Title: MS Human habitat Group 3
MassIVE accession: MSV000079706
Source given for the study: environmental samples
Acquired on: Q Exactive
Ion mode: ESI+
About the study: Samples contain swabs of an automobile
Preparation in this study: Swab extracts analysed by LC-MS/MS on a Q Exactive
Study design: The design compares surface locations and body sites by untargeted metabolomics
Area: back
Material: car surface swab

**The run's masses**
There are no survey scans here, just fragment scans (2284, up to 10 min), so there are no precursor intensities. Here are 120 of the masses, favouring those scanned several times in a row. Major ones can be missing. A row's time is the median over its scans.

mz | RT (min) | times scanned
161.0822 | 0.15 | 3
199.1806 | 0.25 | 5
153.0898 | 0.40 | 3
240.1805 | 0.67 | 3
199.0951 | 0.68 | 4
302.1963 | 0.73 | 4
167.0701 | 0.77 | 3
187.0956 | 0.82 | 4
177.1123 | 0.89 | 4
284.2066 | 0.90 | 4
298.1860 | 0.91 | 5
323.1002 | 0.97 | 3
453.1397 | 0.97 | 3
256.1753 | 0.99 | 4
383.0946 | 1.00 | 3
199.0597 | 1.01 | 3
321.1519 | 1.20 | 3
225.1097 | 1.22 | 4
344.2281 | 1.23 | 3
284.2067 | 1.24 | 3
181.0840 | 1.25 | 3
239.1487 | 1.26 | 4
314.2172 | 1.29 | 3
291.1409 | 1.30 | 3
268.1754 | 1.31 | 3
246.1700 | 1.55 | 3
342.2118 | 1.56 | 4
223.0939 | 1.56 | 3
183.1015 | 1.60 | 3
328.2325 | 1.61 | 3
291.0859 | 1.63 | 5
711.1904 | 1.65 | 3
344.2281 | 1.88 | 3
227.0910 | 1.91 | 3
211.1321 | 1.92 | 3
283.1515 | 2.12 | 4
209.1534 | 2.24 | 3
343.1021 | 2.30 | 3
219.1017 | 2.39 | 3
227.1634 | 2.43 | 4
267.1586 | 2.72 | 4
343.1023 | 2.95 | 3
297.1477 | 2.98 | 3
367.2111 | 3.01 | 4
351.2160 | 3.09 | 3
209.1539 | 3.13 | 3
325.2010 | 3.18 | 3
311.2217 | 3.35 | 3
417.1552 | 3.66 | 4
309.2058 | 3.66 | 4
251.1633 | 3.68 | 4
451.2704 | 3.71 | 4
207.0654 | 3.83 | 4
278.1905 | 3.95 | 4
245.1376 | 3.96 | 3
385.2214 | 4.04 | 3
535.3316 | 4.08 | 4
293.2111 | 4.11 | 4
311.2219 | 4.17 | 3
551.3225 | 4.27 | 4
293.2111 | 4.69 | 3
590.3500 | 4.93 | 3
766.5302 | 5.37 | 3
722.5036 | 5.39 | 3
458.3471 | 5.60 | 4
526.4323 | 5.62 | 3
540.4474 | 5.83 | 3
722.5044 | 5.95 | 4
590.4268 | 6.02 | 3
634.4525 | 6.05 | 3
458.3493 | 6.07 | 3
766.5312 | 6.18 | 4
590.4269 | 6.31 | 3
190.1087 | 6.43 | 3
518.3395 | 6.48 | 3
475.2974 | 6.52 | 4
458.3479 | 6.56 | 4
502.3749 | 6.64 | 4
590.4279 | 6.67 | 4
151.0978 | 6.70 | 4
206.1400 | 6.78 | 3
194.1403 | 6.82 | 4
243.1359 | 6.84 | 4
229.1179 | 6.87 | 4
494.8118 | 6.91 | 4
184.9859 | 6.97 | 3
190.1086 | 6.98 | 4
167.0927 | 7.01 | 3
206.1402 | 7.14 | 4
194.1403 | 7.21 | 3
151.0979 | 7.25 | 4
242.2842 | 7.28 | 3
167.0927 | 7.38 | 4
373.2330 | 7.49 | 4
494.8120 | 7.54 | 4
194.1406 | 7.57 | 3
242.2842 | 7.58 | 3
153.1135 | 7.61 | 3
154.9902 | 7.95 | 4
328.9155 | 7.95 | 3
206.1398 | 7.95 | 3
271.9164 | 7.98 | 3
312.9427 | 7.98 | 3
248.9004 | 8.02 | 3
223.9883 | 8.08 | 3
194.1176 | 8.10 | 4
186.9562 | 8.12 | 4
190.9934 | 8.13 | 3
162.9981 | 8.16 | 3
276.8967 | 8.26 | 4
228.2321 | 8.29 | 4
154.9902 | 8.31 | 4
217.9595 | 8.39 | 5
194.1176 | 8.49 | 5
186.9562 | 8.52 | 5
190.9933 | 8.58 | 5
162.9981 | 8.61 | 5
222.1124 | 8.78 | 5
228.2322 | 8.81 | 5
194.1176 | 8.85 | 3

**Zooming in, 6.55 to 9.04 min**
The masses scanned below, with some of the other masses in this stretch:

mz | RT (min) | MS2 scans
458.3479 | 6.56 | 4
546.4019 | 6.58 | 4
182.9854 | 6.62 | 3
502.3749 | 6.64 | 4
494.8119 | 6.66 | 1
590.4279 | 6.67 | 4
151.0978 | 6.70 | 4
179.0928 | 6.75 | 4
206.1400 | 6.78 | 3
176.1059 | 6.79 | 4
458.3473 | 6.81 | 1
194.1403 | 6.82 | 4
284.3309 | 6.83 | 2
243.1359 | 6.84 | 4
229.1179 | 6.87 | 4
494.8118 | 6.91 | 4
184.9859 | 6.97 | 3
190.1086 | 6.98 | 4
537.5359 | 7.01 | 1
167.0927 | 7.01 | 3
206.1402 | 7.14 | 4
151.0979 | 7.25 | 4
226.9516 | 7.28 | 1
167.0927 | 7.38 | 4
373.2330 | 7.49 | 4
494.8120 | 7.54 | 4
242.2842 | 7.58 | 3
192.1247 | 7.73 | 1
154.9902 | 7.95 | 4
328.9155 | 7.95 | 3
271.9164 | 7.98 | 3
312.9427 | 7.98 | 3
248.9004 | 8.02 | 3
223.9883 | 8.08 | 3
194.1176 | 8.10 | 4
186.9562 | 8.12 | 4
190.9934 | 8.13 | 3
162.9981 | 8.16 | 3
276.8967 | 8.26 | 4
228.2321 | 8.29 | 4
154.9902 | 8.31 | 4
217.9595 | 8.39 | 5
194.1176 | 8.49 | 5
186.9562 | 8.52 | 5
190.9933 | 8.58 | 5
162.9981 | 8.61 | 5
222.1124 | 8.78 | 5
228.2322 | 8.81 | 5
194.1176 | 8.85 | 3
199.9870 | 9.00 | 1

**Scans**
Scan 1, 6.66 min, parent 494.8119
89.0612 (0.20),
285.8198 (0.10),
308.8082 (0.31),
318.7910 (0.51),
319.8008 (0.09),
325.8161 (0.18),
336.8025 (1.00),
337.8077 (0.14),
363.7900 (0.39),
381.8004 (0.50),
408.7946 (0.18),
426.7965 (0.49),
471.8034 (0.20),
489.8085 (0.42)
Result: Likely inorganic or metal-containing ion. Estimated probability 0.80.

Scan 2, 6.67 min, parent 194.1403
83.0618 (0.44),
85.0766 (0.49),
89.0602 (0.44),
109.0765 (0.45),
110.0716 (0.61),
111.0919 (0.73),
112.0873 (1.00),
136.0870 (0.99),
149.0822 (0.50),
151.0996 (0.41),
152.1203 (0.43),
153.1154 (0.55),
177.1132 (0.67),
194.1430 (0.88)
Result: Neutral losses: NH3 to 177.1132, C2H7N to 149.0822. By mass alone: 136.0870 C7H10N3+, 111.0919 C6H11N2+, 109.0765 C6H9N2+, 89.0602 C4H9O2+, 85.0766 C4H9N2+. Often a marker: 89.0602 (polyethylene glycol unit); isomers are possible.

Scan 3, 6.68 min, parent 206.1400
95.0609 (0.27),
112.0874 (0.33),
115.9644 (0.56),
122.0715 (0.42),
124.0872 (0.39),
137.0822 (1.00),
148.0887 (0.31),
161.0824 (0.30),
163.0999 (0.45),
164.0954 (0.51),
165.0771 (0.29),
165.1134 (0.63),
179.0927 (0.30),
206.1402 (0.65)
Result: Best ion formula, uncertain: C10H16N5+. Estimated probability 0.68.
Assigned peaks: 95.0609 C5H7N2+ | 112.0874 C5H10N3+ (C5H6N2 lost) | 122.0715 C6H8N3+ (C4H8N2 lost) | 124.0872 C6H10N3+ (C4H6N2 lost) | 137.0822 C6H9N4+ (C4H7N lost) | 161.0824 C8H9N4+ (C2H7N lost) | 165.1134 C8H13N4+ (C2H3N lost) | 206.1402 C10H16N5+ (precursor)

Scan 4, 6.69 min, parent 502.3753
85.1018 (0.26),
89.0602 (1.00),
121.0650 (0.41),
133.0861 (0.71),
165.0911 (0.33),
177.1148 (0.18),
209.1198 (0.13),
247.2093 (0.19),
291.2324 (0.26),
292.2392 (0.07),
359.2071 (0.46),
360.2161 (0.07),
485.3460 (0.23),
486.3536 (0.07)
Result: Ion C27H52NO7+, likely [M+NH4]+ of C27H48O7; structure open. Estimated probability 0.98.
Ranked candidates for C27H48O7 [M+NH4]+: 0.21 CCCCCCC(C)(C)c1ccc(OCCOCCOCCOCCOCCOCCO)cc1 | 0.14 CCCCCCCCCc1ccc(OCCOCCOCCOCCOCCOCCO)cc1 | 0.65 something else
Assigned peaks: 85.1018 C6H13+ | 121.0650 C8H9O+ | 165.0911 C10H13O2+ | 209.1198 C15H15N+• | 359.2071 C18H31O7+ | 485.3460 C27H49O7+ (NH3 lost)

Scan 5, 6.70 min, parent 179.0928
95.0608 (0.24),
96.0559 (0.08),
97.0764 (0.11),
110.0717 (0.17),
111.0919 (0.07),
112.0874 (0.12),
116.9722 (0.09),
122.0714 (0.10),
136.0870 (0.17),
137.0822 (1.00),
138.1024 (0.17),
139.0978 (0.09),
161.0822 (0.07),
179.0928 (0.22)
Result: Ion C8H11N4O+, likely [M+H]+ of C8H10N4O; structure open. Estimated probability 0.84.
Assigned peaks: 95.0608 C5H7N2+ (C3H4N2O lost) | 96.0559 C4H6N3+ (C4H5NO lost) | 97.0764 C5H9N2+ (C3H2N2O lost) | 110.0717 C5H8N3+ (C3H3NO lost) | 111.0919 C6H11N2+ (C2N2O lost) | 112.0874 C5H10N3+ (C3HNO lost) | 122.0714 C6H8N3+ (C2H3NO lost) | 136.0870 C7H10N3+ (HNCO lost) | 137.0822 C6H9N4+ (C2H2O lost) | 161.0822 C8H9N4+ (H2O lost) | 179.0928 C8H11N4O+ (precursor)

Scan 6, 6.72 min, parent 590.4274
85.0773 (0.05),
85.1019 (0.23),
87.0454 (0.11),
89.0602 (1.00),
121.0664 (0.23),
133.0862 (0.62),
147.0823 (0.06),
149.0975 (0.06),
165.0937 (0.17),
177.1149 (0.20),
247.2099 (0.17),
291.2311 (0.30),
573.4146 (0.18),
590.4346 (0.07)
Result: [M+NH4]+ of C31H56O9; a weak lead is CCCCCCCCCc1ccc(OCCOCCOCCOCCOCCOCCOCCOCCO)cc1 or something close to it. Estimated probability 0.52. Likely class: Phenol ethers.
Ranked candidates for C31H56O9 [M+NH4]+: 0.30 CCCCCCCCCc1ccc(OCCOCCOCCOCCOCCOCCOCCOCCO)cc1 | 0.20 CCCCCCC(C)(C)c1ccc(OCCOCCOCCOCCOCCOCCOCCOCCO)cc1 | 0.50 something else
Assigned peaks: 85.1019 C6H13+ | 291.2311 C19H31O2+

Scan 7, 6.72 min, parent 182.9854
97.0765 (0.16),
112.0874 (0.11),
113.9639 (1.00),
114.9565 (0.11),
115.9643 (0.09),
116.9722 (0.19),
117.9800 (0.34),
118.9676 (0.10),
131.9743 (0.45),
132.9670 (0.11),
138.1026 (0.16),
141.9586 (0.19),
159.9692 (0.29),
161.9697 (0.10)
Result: Likely inorganic or metal-containing ion. Estimated probability 0.80.

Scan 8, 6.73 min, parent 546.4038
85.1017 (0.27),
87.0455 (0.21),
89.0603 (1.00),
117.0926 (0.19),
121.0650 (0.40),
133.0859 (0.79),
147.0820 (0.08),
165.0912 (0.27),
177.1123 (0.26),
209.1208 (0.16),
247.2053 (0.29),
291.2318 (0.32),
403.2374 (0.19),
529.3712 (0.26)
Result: [M+NH4]+ of C29H52O8; a weak lead is CCCCCCCCCc1ccc(OCCOCCOCCOCCOCCOCCOCCO)cc1 or something close to it. Estimated probability 0.52. Likely class: Benzene and substituted derivatives.
Ranked candidates for C29H52O8 [M+NH4]+: 0.22 CCCCCCCCCc1ccc(OCCOCCOCCOCCOCCOCCOCCO)cc1 | 0.18 CCCCCCC(C)(C)c1ccc(OCCOCCOCCOCCOCCOCCOCCO)cc1 | 0.60 something else
Assigned peaks: 85.1017 C6H13+ | 121.0650 C8H9O+ | 165.0912 C10H13O2+ | 209.1208 C15H15N+• | 247.2053 C17H27O+ | 291.2318 C19H31O2+

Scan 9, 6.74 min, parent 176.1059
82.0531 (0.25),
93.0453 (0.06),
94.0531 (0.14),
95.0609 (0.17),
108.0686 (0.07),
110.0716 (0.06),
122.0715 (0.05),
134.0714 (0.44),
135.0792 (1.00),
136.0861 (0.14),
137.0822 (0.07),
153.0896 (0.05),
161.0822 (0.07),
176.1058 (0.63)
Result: By mass alone: 134.0714 C7H8N3+, 122.0715 C6H8N3+.

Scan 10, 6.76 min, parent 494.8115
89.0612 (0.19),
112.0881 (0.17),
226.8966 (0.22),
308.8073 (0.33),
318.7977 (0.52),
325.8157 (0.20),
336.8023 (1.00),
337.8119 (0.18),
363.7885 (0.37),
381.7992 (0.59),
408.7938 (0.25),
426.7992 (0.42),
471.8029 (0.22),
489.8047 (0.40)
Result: Likely inorganic or metal-containing ion. Estimated probability 0.80.

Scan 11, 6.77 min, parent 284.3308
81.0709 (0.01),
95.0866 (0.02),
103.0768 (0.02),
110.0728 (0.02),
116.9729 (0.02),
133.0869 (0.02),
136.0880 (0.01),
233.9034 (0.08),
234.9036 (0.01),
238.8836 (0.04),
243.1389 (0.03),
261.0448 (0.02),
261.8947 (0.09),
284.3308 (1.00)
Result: By mass alone: 81.0709 C6H9+.

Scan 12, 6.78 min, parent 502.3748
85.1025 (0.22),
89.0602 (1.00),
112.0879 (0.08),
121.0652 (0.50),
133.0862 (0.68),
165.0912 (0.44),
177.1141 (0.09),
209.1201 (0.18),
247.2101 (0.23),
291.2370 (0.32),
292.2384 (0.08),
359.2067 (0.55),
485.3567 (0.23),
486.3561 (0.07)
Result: Ion C27H52NO7+, likely [M+NH4]+ of C27H48O7; structure open. Estimated probability 0.97.
Ranked candidates for C27H48O7 [M+NH4]+: 0.21 CCCCCCC(C)(C)c1ccc(OCCOCCOCCOCCOCCOCCO)cc1 | 0.14 CCCCCCCCCc1ccc(OCCOCCOCCOCCOCCOCCO)cc1 | 0.65 something else
Assigned peaks: 121.0652 C8H9O+ | 165.0912 C10H13O2+ | 209.1201 C15H15N+• | 359.2067 C18H31O7+

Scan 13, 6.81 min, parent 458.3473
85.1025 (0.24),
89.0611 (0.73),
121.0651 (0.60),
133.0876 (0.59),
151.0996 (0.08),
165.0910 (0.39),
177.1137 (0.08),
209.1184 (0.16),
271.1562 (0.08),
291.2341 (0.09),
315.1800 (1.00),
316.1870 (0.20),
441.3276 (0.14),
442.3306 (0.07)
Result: Best ion formula, uncertain: C25H48NO6+. The call may need more than this one scan. Estimated probability 0.72.
Ranked candidates for C25H44O6 [M+NH4]+: 0.17 CCCCCCCCCc1ccc(OCCOCCOCCOCCOCCO)cc1 | 0.83 something else
Assigned peaks: 121.0651 C8H9O+ | 165.0910 C10H13O2+ | 209.1184 C12H17O3+ | 315.1800 C16H27O6+

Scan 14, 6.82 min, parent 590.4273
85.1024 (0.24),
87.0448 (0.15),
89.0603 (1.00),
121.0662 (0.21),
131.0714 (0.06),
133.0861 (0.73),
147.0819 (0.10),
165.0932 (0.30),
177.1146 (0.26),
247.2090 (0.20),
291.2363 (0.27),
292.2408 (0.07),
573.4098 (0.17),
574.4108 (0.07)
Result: By mass alone: 131.0714 C6H11O3+, 89.0603 C4H9O2+, 87.0448 C4H7O2+. Often a marker: 89.0603 (polyethylene glycol unit); isomers are possible.

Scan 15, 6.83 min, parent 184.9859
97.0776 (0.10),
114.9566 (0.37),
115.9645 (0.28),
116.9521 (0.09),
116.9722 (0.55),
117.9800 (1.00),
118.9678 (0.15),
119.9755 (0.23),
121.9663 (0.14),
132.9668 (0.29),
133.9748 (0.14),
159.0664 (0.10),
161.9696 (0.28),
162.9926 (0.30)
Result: Likely inorganic or metal-containing ion. Estimated probability 0.80.

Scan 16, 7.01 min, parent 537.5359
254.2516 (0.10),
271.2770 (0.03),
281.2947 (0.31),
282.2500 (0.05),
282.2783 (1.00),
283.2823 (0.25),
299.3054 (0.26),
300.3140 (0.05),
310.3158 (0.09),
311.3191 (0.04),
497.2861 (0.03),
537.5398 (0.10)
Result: Best ion formula, uncertain: C34H69N2O2+. The call may need more than this one scan. Estimated probability 0.54.
Ranked candidates for C34H68N2O2 [M+H]+: 0.30 N-[2-(hexadecanoylamino)ethyl]hexadecanamide, CCCCCCCCCCCCCCCC(=O)NCCNC(=O)CCCCCCCCCCCCCCC | 0.70 something else
Assigned peaks: 281.2947 C18H37N2+ | 282.2783 C18H36NO+ | 299.3054 C18H39N2O+ | 537.5398 C34H69N2O2+ (precursor)

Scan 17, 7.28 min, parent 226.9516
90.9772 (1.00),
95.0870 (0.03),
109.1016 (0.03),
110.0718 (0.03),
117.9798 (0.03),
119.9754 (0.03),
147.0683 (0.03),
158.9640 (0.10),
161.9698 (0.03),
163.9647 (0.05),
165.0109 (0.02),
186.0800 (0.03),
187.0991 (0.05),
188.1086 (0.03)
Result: Likely salt cluster ion. Estimated probability 0.97.

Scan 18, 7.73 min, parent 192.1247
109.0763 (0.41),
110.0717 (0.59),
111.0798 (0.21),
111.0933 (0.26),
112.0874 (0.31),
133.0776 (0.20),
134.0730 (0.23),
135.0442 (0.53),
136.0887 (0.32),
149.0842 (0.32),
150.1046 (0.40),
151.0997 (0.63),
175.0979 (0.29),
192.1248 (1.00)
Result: Ion formula C9H14N5+; adduct and structure open. This ion alone may not settle the call.

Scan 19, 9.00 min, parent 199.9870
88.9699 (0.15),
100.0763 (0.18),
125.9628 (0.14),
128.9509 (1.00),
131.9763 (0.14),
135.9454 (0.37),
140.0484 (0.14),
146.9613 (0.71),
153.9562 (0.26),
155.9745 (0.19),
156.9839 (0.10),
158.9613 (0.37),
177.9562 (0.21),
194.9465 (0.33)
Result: Likely inorganic or metal-containing ion. Estimated probability 0.80.

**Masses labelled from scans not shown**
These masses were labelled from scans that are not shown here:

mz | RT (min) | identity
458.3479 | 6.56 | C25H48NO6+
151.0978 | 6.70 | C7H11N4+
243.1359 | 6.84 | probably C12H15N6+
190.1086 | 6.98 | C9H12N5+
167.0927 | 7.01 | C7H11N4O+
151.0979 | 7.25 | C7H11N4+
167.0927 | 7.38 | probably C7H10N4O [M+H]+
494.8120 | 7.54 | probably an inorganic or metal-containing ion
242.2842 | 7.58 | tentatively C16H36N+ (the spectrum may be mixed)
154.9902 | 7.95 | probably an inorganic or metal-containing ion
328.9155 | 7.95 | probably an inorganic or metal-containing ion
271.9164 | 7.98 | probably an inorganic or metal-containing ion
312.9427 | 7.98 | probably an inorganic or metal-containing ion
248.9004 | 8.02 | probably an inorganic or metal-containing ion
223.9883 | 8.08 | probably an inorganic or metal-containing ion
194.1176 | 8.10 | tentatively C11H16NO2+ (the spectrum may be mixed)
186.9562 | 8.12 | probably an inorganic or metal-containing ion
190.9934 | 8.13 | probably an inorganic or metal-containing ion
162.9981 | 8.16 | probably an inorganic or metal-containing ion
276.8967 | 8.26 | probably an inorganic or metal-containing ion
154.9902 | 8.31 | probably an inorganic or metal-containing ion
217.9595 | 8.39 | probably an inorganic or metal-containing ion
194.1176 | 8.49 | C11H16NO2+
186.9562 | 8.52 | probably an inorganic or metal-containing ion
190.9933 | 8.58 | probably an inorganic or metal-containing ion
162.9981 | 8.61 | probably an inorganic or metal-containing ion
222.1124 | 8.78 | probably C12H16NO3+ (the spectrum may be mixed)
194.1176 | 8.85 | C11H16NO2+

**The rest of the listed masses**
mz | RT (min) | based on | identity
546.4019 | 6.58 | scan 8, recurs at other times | tentatively CCCCCCCCCc1ccc(OCCOCCOCCOCCOCCOCCOCCO)cc1 or an isomer, C29H52O8 [M+NH4]+, usually a lab contaminant (perhaps background, or a peak's tail)
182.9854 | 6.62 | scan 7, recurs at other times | probably an inorganic or metal-containing ion (perhaps background, or a peak's tail)
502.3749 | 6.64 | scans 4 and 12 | probably C27H48O7 [M+NH4]+
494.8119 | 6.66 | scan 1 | probably an inorganic or metal-containing ion
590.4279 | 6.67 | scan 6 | tentatively CCCCCCCCCc1ccc(OCCOCCOCCOCCOCCOCCOCCOCCO)cc1 or an isomer, C31H56O9 [M+NH4]+, usually a lab contaminant
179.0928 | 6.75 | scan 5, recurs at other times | probably C8H10N4O [M+H]+ (perhaps background, or a peak's tail)
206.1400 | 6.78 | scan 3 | tentatively C10H16N5+
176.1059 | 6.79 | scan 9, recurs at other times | unassigned (perhaps background, or a peak's tail)
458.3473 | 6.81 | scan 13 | tentatively C25H48NO6+
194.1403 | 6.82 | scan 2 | unassigned
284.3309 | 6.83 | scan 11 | unassigned
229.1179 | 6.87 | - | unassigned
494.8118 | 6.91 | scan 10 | probably an inorganic or metal-containing ion
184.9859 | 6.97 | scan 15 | probably an inorganic or metal-containing ion
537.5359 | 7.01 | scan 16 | tentatively C34H69N2O2+
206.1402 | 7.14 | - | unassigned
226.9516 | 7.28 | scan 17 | probably a salt cluster ion
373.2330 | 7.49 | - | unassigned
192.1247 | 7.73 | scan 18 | probably C9H14N5+
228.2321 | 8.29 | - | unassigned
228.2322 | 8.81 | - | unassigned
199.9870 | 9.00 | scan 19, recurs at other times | probably an inorganic or metal-containing ion (perhaps background, or a peak's tail)